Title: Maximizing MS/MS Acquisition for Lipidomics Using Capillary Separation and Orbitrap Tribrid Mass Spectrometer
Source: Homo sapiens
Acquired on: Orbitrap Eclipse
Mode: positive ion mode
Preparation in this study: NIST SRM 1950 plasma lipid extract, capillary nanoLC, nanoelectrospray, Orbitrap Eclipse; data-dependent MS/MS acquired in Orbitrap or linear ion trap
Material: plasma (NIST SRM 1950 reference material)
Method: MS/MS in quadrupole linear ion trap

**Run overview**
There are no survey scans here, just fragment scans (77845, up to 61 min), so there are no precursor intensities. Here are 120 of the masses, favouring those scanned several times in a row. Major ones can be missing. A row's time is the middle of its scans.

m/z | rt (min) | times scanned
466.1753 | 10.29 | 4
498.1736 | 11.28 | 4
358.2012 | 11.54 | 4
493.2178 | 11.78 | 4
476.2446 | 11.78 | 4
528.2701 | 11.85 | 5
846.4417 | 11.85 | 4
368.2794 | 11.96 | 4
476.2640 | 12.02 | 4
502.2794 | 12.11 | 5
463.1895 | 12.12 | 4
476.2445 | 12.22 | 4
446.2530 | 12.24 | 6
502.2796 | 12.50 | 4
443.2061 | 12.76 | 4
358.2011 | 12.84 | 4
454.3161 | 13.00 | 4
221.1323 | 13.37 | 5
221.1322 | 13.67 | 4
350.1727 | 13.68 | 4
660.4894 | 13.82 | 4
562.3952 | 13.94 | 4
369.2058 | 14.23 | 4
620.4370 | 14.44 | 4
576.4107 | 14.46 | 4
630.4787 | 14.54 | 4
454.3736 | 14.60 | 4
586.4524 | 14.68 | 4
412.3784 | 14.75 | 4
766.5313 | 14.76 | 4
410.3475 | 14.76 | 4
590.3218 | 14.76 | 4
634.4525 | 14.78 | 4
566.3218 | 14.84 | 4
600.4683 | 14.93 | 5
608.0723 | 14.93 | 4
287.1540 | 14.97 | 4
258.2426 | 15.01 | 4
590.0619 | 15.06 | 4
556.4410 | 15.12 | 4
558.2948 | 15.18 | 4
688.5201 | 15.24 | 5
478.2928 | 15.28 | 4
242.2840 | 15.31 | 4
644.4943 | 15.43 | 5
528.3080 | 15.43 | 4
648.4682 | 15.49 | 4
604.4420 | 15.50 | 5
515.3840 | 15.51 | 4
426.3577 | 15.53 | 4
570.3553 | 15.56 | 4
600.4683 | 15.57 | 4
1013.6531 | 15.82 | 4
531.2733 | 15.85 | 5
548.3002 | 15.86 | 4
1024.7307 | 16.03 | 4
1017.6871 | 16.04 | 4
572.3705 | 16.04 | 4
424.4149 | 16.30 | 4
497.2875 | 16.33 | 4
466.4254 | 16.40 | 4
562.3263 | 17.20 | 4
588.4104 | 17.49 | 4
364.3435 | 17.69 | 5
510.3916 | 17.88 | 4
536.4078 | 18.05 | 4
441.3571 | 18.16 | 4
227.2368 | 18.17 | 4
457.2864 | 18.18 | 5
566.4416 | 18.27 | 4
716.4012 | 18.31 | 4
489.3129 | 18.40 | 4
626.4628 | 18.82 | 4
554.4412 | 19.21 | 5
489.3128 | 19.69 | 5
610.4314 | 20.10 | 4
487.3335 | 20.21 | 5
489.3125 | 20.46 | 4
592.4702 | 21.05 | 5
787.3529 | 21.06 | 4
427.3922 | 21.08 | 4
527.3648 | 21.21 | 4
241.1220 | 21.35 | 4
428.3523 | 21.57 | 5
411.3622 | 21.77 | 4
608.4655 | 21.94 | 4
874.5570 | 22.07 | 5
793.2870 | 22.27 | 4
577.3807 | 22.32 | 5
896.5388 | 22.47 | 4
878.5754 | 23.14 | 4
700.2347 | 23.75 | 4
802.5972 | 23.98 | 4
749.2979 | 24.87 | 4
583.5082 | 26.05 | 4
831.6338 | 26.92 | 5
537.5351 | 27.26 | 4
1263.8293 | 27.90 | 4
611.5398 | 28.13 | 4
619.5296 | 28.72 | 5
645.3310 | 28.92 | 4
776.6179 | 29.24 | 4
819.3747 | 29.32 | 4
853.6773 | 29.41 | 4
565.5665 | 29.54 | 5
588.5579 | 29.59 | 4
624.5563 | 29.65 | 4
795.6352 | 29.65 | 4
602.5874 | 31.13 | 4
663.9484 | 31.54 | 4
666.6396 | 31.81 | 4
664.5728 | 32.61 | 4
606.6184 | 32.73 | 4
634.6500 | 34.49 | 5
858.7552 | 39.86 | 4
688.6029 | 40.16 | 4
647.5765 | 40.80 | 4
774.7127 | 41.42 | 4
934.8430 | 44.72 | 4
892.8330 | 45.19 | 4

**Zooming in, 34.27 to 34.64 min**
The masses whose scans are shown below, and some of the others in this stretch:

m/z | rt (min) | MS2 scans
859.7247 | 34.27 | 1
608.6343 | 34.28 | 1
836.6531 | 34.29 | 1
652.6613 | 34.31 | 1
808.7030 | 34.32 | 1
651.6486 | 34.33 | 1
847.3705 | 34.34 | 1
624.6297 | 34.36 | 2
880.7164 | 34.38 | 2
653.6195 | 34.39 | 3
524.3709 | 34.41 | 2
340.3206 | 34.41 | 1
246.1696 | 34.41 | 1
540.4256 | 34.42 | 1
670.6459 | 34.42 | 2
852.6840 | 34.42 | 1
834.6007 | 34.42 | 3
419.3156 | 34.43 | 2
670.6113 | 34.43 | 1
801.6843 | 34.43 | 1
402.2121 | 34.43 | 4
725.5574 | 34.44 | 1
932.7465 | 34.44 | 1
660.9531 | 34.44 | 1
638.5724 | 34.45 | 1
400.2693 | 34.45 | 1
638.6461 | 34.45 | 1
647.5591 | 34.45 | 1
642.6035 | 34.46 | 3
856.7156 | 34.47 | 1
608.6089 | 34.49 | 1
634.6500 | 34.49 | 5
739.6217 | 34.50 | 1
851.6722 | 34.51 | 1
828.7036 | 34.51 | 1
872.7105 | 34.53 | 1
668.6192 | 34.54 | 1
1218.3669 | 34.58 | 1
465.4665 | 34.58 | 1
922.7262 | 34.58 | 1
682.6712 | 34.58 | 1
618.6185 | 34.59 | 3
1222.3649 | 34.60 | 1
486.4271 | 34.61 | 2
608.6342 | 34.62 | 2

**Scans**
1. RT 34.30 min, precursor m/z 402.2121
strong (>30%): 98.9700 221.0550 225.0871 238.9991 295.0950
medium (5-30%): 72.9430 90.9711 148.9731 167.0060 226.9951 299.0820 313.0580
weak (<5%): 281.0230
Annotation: Reads as siloxane background ion. A better scan would help confirm this.

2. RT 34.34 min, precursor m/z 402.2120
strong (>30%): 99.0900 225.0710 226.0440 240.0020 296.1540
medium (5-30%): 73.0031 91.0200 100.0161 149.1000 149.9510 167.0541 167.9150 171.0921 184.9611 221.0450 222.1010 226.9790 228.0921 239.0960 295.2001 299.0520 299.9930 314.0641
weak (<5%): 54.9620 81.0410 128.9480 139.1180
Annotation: Reads as siloxane background ion. A better scan would help confirm this.

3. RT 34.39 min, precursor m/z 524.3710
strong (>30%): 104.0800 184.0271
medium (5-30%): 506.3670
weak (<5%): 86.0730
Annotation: Tentative composition C26H55NO7P+.
Peaks:
  184.0271 C8H9O3P+•

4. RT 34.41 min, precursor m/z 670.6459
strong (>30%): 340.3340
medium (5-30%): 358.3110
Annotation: Tentative composition C40H84N3O4+. Another ion of the same compound would help confirm this.

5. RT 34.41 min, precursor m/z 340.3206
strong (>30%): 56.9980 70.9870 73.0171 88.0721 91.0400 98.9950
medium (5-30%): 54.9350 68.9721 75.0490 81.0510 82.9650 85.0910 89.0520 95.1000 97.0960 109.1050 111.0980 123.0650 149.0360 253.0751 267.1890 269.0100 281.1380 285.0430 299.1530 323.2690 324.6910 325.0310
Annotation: The ion is C21H42NO2+. A better scan would help confirm this. Much of the strong signal is not assigned to this ion.

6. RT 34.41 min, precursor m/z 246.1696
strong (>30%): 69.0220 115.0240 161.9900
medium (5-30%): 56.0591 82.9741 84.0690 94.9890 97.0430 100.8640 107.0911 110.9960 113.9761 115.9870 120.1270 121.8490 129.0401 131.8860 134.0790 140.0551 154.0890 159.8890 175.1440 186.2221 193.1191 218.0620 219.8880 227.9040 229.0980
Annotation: Tentative composition C12H24NO4+. Much of the strong signal is not assigned to this ion.

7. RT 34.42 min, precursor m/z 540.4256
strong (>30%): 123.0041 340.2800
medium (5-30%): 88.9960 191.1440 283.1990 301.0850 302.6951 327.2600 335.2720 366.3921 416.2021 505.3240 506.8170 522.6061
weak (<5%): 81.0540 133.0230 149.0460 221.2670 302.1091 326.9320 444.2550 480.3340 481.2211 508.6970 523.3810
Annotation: Tentative composition C31H58NO6+. A better scan would help confirm this.

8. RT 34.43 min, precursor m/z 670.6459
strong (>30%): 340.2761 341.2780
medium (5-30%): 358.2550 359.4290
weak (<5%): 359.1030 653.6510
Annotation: Tentative composition C40H84N3O4+. Another ion of the same compound would help confirm this.
Peaks:
  341.2780 C19H37N2O3+
  340.2761 C24H36O+•

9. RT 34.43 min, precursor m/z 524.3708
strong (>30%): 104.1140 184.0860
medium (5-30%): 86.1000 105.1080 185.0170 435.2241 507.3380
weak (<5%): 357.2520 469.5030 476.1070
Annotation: Tentative composition C26H55NO7P+. Much of the strong signal is not assigned to this ion.

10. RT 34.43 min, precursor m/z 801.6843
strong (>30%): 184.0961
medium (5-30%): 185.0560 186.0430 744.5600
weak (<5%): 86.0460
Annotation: Tentative composition C46H94N2O6P+.
Peaks:
  184.0961 C9H14NO3+

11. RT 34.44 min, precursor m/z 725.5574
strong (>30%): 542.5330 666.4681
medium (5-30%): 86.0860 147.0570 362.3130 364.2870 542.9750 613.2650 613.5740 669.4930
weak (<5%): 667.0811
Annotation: Tentative composition C39H79N2NaO6P+. Another ion of the same compound would help confirm this.

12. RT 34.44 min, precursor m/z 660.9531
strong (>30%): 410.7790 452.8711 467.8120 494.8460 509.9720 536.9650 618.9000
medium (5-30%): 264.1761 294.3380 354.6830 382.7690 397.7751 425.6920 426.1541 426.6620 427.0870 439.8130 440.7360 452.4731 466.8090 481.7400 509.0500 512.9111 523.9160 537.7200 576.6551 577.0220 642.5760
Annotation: Reads as inorganic or metal-containing ion.

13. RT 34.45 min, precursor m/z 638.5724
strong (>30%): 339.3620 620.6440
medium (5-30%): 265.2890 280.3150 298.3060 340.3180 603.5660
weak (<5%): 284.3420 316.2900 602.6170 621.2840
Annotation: Tentative composition C39H76NO5+. Much of the strong signal is not assigned to this ion.

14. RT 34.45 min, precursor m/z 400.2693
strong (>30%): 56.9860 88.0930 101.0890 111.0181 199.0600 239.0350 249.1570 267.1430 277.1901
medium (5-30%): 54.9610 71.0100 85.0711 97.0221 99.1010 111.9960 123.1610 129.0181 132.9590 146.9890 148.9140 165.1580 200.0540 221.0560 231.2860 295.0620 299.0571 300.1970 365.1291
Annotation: Tentative composition C21H38NO6+. Much of the strong signal is not assigned to this ion.

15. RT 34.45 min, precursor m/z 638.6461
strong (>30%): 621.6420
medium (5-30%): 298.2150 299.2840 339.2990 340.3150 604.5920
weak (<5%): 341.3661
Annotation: Formula candidates: C41H84NO3+, score 0.18.

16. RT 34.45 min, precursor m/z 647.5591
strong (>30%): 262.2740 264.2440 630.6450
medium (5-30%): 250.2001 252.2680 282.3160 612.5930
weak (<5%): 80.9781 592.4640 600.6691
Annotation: Tentative composition C39H76NaO5+.

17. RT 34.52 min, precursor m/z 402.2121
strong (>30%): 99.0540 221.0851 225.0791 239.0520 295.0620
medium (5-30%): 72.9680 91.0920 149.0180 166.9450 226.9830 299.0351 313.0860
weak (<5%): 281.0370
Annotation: Reads as siloxane background ion. A better scan would help confirm this.

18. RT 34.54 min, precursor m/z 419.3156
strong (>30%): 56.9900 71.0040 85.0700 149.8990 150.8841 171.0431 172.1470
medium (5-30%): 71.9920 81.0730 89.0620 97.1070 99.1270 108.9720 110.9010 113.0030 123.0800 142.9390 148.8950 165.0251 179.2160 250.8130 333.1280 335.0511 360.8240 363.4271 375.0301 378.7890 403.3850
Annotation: Tentative composition C26H43O4+. Much of the strong signal is not assigned to this ion.

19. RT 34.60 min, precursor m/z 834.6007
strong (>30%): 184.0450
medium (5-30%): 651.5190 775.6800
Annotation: Tentative composition C48H85NO8P+.

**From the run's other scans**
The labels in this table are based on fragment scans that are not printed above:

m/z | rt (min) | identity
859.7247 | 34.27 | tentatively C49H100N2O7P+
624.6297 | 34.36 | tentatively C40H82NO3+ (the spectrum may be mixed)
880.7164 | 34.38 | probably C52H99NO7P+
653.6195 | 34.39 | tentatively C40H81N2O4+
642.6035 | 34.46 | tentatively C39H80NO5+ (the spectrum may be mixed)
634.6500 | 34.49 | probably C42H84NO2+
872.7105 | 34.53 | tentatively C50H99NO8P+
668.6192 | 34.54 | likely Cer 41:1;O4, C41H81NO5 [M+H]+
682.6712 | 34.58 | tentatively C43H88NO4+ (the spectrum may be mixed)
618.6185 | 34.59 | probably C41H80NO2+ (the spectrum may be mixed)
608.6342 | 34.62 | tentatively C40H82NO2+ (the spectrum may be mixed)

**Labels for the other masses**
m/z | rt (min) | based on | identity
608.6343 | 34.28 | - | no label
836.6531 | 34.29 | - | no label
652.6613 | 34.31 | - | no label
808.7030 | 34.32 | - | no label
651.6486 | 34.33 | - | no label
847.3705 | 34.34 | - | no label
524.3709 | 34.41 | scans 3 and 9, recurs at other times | tentatively C26H55NO7P+ (perhaps background, or a peak's tail)
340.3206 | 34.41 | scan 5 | probably C21H42NO2+ (the spectrum may be mixed)
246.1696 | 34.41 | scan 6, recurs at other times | tentatively C12H24NO4+ (the spectrum may be mixed) (perhaps background, or a peak's tail)
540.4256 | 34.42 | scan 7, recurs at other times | tentatively C31H58NO6+ (perhaps background, or a peak's tail)
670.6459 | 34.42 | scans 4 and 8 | tentatively C40H84N3O4+
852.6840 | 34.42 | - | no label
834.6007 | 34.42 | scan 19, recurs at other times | tentatively C48H85NO8P+ (perhaps background, or a peak's tail)
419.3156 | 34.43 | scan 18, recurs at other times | tentatively C26H43O4+ (the spectrum may be mixed) (perhaps background, or a peak's tail)
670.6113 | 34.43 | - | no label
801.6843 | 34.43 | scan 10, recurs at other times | tentatively C46H94N2O6P+ (perhaps background, or a peak's tail)
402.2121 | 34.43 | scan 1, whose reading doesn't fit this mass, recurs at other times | no label (perhaps background, or a peak's tail)
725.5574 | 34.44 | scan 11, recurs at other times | tentatively C39H79N2NaO6P+ (perhaps background, or a peak's tail)
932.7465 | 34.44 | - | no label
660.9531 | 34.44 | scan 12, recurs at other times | probably an inorganic or metal-containing ion (perhaps background, or a peak's tail)
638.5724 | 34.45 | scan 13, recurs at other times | tentatively C39H76NO5+ (the spectrum may be mixed) (perhaps background, or a peak's tail)
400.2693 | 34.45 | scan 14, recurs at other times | tentatively C21H38NO6+ (the spectrum may be mixed) (perhaps background, or a peak's tail)
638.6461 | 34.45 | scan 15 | no label
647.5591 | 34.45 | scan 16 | tentatively C39H76NaO5+
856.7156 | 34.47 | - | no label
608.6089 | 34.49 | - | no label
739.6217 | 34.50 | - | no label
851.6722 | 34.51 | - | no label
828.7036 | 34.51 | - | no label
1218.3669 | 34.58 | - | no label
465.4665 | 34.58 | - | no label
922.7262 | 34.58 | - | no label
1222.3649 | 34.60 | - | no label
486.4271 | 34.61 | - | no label